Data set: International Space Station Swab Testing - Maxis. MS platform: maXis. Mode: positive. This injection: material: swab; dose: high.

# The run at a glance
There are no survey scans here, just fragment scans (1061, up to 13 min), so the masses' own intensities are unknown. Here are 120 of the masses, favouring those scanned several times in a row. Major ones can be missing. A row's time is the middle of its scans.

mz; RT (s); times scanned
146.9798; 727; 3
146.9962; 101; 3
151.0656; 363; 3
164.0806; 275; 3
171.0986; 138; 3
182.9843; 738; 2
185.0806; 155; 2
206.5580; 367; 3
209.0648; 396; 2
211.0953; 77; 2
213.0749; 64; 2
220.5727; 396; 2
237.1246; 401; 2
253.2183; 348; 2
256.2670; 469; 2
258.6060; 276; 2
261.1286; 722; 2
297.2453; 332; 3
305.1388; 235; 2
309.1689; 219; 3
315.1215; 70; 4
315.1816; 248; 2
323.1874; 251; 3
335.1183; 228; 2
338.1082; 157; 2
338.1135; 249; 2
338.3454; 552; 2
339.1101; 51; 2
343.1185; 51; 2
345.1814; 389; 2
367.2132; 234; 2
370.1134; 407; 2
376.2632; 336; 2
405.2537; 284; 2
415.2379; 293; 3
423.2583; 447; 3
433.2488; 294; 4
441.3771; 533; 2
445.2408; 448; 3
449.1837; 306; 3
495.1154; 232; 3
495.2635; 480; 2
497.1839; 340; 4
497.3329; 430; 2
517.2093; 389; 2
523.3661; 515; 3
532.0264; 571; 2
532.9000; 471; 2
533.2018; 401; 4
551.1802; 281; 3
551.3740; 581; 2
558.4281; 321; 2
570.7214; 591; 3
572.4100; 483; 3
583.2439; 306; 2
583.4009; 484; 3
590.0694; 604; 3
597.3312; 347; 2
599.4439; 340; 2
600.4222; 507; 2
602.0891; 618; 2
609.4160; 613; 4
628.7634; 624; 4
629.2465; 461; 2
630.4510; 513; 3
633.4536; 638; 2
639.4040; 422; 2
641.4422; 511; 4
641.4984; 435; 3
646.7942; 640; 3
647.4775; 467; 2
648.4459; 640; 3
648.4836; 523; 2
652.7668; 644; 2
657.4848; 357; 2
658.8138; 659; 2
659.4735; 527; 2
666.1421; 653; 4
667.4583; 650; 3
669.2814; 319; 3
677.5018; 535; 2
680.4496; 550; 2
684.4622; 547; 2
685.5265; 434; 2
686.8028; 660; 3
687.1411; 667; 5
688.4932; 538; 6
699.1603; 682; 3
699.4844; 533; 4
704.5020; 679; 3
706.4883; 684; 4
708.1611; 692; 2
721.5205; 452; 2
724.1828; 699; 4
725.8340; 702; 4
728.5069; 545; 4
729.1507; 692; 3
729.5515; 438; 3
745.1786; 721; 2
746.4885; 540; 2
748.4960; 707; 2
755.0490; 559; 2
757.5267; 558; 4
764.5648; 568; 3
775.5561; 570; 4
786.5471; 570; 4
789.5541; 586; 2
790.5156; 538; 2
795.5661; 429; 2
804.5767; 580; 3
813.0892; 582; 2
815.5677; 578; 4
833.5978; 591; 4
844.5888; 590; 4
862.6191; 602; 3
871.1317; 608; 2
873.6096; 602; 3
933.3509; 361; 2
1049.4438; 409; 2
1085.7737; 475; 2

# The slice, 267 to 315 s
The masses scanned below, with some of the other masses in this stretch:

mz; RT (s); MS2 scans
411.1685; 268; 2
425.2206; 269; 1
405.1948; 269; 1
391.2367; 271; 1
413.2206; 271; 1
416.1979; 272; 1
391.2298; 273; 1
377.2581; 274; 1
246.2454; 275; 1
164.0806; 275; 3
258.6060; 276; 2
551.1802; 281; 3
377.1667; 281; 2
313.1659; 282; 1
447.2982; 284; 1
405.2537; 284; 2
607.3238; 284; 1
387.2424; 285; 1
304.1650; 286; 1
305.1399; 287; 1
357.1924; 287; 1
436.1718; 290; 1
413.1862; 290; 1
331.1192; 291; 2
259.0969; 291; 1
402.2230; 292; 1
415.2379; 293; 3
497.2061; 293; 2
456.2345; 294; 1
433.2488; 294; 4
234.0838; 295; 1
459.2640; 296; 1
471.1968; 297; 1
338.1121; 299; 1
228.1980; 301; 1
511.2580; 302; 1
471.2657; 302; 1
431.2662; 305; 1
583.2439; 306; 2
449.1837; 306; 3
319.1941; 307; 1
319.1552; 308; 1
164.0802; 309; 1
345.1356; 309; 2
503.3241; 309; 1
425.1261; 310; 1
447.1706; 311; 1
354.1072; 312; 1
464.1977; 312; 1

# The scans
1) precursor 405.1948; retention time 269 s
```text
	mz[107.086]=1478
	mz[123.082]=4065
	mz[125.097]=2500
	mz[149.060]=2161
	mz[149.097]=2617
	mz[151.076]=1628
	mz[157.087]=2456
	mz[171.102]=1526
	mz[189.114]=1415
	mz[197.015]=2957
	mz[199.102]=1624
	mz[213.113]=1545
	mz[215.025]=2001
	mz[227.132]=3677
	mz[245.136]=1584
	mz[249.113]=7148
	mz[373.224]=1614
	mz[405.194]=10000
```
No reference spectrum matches. No formula scored well.

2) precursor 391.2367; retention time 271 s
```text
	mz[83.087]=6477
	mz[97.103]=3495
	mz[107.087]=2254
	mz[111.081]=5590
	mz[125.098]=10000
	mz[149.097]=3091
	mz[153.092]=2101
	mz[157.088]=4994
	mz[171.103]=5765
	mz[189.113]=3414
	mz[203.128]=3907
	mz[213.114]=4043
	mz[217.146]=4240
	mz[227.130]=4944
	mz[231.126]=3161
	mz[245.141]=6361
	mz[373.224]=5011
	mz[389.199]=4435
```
Ion formula probably C19H35O8+.
Assigned peaks: 83.087 C6H11+ | 97.103 C7H13+ | 107.087 C8H11+ | 111.081 C7H11O+ | 125.098 C8H13O+ | 149.097 C10H13O+ | 153.092 C9H13O2+ | 157.088 C8H13O3+ | 171.103 C9H15O3+ | 189.113 C9H17O4+ | 203.128 C10H19O4+ (C9H16O4 lost) | 213.114 C11H17O4+ (C8H18O4 lost) | 217.146 C11H21O4+ (C8H14O4 lost) | 227.130 C12H19O4+ (C7H16O4 lost) | 231.126 C11H19O5+ (C8H16O3 lost) | 245.141 C12H21O5+ (C7H14O3 lost) | 373.224 C19H33O7+ (H2O lost)

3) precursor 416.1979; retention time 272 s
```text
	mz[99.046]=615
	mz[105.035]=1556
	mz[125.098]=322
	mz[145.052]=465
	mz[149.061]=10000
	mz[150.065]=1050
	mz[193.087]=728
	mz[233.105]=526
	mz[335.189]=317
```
Ion formula probably C19H30NO9+. Confidence 0.67.
Structure candidates for C19H26O9 [M+NH4]+, most likely first: O=C(O)CCC(=O)OCCOCCOCCOCCOC(=O)c1ccccc1 (in silico), p=17% | none of these, p=83%
Assigned peaks: 99.046 C5H7O2+ | 105.035 C7H5O+ | 145.052 C6H9O4+ | 149.061 C9H9O2+ | 193.087 C11H13O3+

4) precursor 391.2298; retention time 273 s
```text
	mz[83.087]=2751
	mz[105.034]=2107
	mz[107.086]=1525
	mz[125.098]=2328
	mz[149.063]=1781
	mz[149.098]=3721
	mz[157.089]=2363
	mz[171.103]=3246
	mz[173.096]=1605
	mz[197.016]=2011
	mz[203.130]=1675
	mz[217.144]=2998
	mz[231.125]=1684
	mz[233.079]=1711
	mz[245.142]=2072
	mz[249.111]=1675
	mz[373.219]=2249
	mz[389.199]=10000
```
Ion formula probably C19H35O8+. This scan alone may not settle the call.

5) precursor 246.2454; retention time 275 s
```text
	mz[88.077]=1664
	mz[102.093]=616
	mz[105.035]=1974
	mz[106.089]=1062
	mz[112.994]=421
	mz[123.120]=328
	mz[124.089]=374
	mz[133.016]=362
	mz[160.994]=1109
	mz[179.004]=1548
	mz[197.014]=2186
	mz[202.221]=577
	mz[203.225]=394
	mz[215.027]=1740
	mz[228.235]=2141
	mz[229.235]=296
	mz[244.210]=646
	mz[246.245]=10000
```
Composition C14H32NO2+; not identified further. This scan alone may not settle the call.

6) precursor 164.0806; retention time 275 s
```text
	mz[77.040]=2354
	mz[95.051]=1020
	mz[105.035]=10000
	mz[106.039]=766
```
Ion formula probably C8H10N3O+. Confidence 0.51.
Structure candidates for C8H9N3O [M+H]+, most likely first: N-(diaminomethylidene)benzamide, NC(N)=NC(=O)c1ccccc1, p=24% | none of these, p=76%
Assigned peaks: 77.040 C6H5+ (C2H5N3O lost) | 95.051 C6H7O+ (C2H3N3 lost) | 105.035 C7H5O+ (CH5N3 lost)

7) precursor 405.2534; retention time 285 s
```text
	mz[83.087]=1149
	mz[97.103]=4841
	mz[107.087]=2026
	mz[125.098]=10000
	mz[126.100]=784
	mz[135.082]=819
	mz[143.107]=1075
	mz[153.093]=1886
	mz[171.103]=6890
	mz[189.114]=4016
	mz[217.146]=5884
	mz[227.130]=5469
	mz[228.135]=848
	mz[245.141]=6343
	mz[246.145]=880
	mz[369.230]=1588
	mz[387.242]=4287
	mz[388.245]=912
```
Ion formula probably C20H37O8+.
Assigned peaks: 83.087 C6H11+ | 97.103 C7H13+ | 107.087 C8H11+ | 125.098 C8H13O+ | 135.082 C9H11O+ | 143.107 C8H15O2+ | 153.093 C9H13O2+ | 171.103 C9H15O3+ | 189.114 C9H17O4+ | 217.146 C11H21O4+ (C9H16O4 lost) | 227.130 C12H19O4+ (C8H18O4 lost) | 245.141 C12H21O5+ (C8H16O3 lost) | 369.230 C20H33O6+ (2 H2O lost) | 387.242 C20H35O7+ (H2O lost)

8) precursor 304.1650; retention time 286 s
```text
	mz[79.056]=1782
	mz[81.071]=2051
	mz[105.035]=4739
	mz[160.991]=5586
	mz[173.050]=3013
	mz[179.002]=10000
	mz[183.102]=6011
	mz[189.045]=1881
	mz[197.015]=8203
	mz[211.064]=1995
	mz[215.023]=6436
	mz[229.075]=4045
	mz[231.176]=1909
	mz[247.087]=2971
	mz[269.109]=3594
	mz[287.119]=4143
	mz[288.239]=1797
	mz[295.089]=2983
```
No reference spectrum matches. No formula scored well. By mass alone: 81.071 C6H9+, 79.056 C6H7+.

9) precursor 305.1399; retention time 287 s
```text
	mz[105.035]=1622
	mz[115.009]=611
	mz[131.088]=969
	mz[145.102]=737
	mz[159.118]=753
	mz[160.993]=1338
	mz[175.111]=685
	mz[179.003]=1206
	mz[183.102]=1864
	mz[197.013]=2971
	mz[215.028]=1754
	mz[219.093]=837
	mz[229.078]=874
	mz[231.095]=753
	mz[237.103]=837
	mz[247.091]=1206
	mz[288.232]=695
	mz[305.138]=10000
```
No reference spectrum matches. No formula scored well.

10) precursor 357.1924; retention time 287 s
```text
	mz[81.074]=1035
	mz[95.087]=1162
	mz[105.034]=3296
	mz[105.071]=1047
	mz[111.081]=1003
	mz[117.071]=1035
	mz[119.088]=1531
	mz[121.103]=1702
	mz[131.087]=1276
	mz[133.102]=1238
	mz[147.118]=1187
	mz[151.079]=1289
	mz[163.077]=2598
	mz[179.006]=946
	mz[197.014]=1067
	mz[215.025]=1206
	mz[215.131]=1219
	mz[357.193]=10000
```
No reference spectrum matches. Tentative formulas, best first: C17H30N2O4P+ 0.12. By mass alone: 121.103 C9H13+, 95.087 C7H11+.

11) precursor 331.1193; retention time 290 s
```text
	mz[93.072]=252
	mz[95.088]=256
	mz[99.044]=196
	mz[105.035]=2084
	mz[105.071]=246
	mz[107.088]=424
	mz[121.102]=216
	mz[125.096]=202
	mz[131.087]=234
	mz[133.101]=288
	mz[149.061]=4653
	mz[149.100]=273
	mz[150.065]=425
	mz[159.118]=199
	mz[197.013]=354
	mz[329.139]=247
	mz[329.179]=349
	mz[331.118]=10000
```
Ion C18H19O6+, likely [M+H]+ of C18H18O6; structure open. This scan alone may not settle the call. Confidence 0.81.
Structure candidates for C18H18O6 [M+H]+, most likely first: O=C(OCCOOCCOC(=O)c1ccccc1)c1ccccc1 (in silico), p=9% | O=C(OCCOCCOC(=O)c1ccccc1O)c1ccccc1 (in silico), p=3% | none of these, p=88%
Assigned peaks: 93.072 C7H9+ | 95.088 C7H11+ | 99.044 C5H7O2+ | 105.035 C7H5O+ | 105.071 C8H9+ | 121.102 C9H13+ | 125.096 C8H13O+ | 131.087 C10H11+ | 133.101 C10H13+ (C8H6O6 lost) | 149.061 C9H9O2+ (C9H10O4 lost) | 159.118 C12H15+ (C6H4O6 lost) | 331.118 C18H19O6+ precursor

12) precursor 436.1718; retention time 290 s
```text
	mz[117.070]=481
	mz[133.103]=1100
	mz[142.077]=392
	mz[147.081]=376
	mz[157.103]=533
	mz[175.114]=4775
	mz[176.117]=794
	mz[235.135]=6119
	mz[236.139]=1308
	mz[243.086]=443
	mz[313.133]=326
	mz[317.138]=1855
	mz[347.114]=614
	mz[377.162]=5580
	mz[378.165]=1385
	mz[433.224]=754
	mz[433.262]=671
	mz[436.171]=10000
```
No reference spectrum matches. Tentative formulas, best first: C20H26N3O8+ 0.10.

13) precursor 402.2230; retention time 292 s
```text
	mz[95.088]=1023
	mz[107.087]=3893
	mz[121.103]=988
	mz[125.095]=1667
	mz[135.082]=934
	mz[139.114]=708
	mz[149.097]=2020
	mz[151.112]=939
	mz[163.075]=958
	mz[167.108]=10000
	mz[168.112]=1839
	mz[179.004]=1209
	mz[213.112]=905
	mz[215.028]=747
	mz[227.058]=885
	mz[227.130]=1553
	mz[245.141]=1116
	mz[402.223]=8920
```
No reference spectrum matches. Tentative formulas, best first: C18H32N3O7+ 0.16. By mass alone: 121.103 C9H13+, 107.087 C8H11+.

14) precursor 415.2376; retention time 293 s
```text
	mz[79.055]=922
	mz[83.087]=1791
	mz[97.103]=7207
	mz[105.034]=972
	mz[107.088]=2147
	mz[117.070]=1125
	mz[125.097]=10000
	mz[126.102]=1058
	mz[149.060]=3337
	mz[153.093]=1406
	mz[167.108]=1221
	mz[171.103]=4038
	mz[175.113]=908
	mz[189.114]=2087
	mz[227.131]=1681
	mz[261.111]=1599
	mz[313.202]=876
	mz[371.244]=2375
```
Ion formula probably C21H35O8+. This scan alone may not settle the call. Confidence 0.60.
Assigned peaks: 79.055 C6H7+ | 83.087 C6H11+ | 97.103 C7H13+ | 105.034 C7H5O+ | 117.070 C9H9+ | 125.097 C8H13O+ | 149.060 C9H9O2+ | 153.093 C9H13O2+ | 167.108 C10H15O2+ | 171.103 C9H15O3+ | 175.113 C12H15O+ | 189.114 C9H17O4+ | 227.131 C12H19O4+ (C9H16O4 lost) | 313.202 C17H29O5+ (C4H6O3 lost) | 371.244 C20H35O6+ (CO2 lost)

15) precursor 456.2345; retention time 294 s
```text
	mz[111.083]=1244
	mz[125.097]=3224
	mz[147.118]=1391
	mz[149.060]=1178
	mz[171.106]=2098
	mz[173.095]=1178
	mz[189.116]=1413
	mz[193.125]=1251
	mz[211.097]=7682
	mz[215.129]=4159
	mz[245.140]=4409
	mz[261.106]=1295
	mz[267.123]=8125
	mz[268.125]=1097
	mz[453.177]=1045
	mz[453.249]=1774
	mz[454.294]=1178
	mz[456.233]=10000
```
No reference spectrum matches. No formula scored well. By mass alone: 111.083 C7H11O+.

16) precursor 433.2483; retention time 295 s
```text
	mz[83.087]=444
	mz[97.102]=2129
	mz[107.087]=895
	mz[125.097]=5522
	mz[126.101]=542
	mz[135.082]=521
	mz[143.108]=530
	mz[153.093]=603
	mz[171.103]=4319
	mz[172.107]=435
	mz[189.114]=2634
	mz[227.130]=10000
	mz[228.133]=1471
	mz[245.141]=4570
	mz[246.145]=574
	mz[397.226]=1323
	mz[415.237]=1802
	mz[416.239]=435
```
Ion formula probably C21H37O9+.
Assigned peaks: 83.087 C6H11+ | 97.102 C7H13+ | 107.087 C8H11+ | 125.097 C8H13O+ | 135.082 C9H11O+ | 143.108 C8H15O2+ | 153.093 C9H13O2+ | 171.103 C9H15O3+ | 189.114 C9H17O4+ | 227.130 C12H19O4+ | 245.141 C12H21O5+ (C9H16O4 lost) | 397.226 C21H33O7+ (2 H2O lost) | 415.237 C21H35O8+ (H2O lost)

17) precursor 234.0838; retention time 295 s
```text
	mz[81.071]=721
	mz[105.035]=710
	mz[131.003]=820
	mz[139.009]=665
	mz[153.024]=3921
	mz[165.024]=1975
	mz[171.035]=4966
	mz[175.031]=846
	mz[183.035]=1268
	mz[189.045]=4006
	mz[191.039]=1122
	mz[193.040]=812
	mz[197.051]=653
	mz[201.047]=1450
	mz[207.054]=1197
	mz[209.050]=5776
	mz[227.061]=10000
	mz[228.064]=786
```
Reads as metal adduct ion. Confidence 0.67.

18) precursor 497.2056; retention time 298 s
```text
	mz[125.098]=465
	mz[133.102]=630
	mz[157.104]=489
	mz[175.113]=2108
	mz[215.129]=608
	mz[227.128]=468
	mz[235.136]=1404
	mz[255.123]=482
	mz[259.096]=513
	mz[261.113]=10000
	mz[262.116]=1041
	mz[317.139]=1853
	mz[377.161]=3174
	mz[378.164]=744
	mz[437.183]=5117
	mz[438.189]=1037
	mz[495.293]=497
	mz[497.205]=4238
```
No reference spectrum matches. No formula scored well. Neutral losses: C2H4O2 to 437.183, C6H12O6 to 317.139.

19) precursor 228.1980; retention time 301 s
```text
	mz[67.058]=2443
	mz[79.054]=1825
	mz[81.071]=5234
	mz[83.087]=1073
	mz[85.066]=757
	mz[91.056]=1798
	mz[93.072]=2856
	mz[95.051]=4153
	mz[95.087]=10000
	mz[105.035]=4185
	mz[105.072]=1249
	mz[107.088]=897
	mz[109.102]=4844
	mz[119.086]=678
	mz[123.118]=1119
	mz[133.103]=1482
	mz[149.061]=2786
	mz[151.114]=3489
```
Ion formula probably C13H26NO2+. Confidence 0.83.
Assigned peaks: 79.054 C6H7+ | 81.071 C6H9+ (C7H17NO2 lost) | 83.087 C6H11+ (C7H15NO2 lost) | 85.066 C5H9O+ (C8H17NO lost) | 91.056 C7H7+ | 93.072 C7H9+ | 95.051 C6H7O+ | 95.087 C7H11+ (C6H15NO2 lost) | 105.072 C8H9+ | 109.102 C8H13+ (C5H13NO2 lost) | 119.086 C9H11+ | 123.118 C9H15+ (C4H11NO2 lost) | 133.103 C10H13+

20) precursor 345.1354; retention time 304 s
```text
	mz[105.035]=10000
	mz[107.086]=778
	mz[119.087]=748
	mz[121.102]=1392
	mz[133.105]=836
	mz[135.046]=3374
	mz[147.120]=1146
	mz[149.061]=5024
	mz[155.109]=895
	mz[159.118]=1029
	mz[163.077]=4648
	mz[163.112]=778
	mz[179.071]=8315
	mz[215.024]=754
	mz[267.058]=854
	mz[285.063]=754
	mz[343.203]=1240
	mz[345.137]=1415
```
Ion formula probably C19H21O6+. This scan alone may not settle the call. Confidence 0.69.
Assigned peaks: 105.035 C7H5O+ | 107.086 C8H11+ | 119.087 C9H11+ | 121.102 C9H13+ | 135.046 C8H7O2+ | 149.061 C9H9O2+ (C10H12O4 lost) | 159.118 C12H15+ (C7H6O6 lost) | 163.077 C10H11O2+ (C9H10O4 lost) | 163.112 C11H15O+ (C8H6O5 lost) | 179.071 C10H11O3+ (C9H10O3 lost) | 345.137 C19H21O6+ precursor

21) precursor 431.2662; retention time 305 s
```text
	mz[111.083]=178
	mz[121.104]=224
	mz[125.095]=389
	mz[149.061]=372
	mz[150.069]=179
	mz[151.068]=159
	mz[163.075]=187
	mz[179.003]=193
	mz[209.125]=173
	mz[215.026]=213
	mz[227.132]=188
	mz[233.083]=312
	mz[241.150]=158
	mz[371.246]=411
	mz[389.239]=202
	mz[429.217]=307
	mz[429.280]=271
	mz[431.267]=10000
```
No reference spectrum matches. No formula scored well. Neutral losses: C2H4O2 to 371.246. By mass alone: 111.083 C7H11O+.

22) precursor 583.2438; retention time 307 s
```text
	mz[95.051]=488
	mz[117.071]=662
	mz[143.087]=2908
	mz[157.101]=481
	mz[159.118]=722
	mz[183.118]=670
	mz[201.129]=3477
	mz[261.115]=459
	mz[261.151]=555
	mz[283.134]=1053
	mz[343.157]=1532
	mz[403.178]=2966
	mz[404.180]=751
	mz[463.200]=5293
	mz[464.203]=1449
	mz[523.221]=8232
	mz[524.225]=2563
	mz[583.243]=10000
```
Ion formula probably C26H40NaO13+. This scan alone may not settle the call. Confidence 0.66.
Assigned peaks: 95.051 C6H7O+ | 117.071 C9H9+ | 143.087 C11H11+ | 157.101 C12H13+ | 159.118 C12H15+ | 183.118 C14H15+ | 201.129 C14H17O+ | 261.115 C15H17O4+ | 261.151 C16H21O3+ | 403.178 C20H28NaO7+ (C6H12O6 lost) | 583.243 C26H40NaO13+ precursor

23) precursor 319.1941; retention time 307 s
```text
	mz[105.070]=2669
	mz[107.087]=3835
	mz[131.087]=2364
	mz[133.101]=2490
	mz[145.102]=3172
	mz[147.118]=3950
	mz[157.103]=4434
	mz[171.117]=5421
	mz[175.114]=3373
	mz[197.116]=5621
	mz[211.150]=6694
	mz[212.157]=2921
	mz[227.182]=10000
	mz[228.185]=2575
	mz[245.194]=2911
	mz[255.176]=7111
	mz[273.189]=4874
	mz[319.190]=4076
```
Ion formula probably C19H27O4+. This scan alone may not settle the call. Confidence 0.78.
Assigned peaks: 105.070 C8H9+ | 107.087 C8H11+ | 131.087 C10H11+ (C9H16O4 lost) | 133.101 C10H13+ (C9H14O4 lost) | 145.102 C11H13+ (C8H14O4 lost) | 147.118 C11H15+ (C8H12O4 lost) | 157.103 C12H13+ (C7H14O4 lost) | 171.117 C13H15+ (C6H12O4 lost) | 175.114 C12H15O+ (C7H12O3 lost) | 197.116 C11H17O3+ (C8H10O lost) | 211.150 C16H19+ (C3H8O4 lost) | 227.182 C17H23+ (C2H4O4 lost) | 255.176 C18H23O+ (CH2O2 + H2O lost) | 273.189 C18H25O2+ (CH2O2 lost) | 319.190 C19H27O4+ precursor

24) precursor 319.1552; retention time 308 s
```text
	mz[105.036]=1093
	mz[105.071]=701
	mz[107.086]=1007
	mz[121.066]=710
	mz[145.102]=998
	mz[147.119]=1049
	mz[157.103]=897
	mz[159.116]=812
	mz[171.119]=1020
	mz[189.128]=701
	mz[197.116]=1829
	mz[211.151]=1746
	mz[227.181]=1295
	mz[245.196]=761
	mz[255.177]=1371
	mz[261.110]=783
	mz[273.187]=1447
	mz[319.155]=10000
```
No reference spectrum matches. No formula scored well. Neutral losses: C6H10O5 to 157.103.

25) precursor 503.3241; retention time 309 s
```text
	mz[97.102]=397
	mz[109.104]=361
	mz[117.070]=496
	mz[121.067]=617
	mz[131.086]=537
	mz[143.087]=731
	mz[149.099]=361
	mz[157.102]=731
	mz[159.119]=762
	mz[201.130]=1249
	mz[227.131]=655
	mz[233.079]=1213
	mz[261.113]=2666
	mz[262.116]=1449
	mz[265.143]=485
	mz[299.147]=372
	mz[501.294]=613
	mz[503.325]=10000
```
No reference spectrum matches. No formula scored well. By mass alone: 97.102 C7H13+.

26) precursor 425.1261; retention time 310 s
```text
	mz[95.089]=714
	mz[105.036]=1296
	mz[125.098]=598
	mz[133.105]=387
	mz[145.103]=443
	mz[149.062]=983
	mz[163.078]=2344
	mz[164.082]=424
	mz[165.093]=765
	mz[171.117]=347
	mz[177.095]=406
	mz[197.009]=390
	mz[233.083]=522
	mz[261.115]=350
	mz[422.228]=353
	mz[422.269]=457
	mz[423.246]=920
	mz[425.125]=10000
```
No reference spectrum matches. Tentative formulas, best first: C20H25O8S+ 0.18. By mass alone: 125.098 C8H13O+.

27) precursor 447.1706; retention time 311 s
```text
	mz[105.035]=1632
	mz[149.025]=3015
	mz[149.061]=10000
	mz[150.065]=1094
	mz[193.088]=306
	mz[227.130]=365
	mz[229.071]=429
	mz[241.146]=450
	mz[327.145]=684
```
Ion formula probably C23H27O9+. This ion alone may not settle the call. Confidence 0.83.
Assigned peaks: 105.035 C7H5O+ | 149.025 C8H5O3+ | 149.061 C9H9O2+ | 229.071 C10H13O6+ | 241.146 C13H21O4+ | 327.145 C16H23O7+ (C7H4O2 lost)

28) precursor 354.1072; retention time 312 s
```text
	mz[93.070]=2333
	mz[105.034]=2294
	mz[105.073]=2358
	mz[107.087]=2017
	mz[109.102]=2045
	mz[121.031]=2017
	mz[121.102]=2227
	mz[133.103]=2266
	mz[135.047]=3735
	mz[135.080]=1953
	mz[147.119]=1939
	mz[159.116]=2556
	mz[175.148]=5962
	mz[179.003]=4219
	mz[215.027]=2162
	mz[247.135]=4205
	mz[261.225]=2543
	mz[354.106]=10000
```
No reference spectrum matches. Tentative formulas, best first: C16H18F2N3O2S+ 0.86. The first would be C16H17F2N3O2S as [M+H]+. Under C16H18F2N3O2S+: assigned product ions: 159.116 C12H15+, 135.080 C9H11O+, 135.047 C5H11O2S+, 109.102 C8H13+.

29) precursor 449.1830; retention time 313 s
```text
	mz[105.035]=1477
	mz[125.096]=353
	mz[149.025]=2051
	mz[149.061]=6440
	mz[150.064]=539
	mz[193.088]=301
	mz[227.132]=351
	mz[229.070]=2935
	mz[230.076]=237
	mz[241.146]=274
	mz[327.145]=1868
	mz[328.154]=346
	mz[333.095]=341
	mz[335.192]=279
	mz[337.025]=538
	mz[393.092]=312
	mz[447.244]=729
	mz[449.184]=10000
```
Ion formula probably C21H30NaO9+. This scan alone may not settle the call. Confidence 0.60.
Assigned peaks: 105.035 C7H5O+ | 125.096 C8H13O+ | 149.025 C8H5O3+ | 149.061 C9H9O2+ | 193.088 C11H13O3+ | 241.146 C13H21O4+ | 333.095 C15H18NaO7+ (C6H12O2 lost) | 449.184 C21H30NaO9+ precursor

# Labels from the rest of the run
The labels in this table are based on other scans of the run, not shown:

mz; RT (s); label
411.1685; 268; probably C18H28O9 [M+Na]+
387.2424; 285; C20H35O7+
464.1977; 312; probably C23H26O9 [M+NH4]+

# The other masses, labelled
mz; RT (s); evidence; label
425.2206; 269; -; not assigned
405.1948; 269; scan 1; not assigned
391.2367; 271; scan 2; tentatively C19H35O8+
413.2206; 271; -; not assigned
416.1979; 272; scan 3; tentatively C19H30NO9+
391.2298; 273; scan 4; tentatively C19H35O8+
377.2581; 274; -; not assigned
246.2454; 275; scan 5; probably C14H32NO2+
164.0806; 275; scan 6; tentatively C8H10N3O+
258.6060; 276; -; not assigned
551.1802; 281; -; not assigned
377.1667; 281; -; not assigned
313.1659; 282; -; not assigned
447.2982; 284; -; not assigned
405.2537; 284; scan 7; tentatively C20H37O8+
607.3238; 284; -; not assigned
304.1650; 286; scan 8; not assigned
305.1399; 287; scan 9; not assigned
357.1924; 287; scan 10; not assigned
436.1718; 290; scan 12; not assigned
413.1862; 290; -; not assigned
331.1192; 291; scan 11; probably C18H18O6 [M+H]+
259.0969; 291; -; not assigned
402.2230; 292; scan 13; not assigned
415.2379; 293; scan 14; tentatively C21H35O8+
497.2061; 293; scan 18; not assigned
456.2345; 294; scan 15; not assigned
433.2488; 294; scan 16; tentatively C21H37O9+
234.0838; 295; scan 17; probably a metal adduct ion
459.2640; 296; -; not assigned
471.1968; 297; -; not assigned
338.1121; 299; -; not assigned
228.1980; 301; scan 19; tentatively C13H26NO2+
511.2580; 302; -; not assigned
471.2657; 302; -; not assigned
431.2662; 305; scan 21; not assigned
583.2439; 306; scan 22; tentatively C26H40NaO13+
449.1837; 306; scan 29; tentatively C21H30NaO9+
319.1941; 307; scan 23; tentatively C19H27O4+
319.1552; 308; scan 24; not assigned
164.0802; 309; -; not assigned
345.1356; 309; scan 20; tentatively C19H21O6+
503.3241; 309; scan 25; not assigned
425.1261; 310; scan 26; not assigned
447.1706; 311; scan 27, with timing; probably [M+H]+ of the molecule that gives 464.1977 (C23H26O9)
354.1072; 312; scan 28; not assigned

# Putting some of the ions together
- At 312 s, 2 masses probably come from one molecule, C23H26O9: 464.1977 [M+NH4]+ and 447.1706 [M+H]+.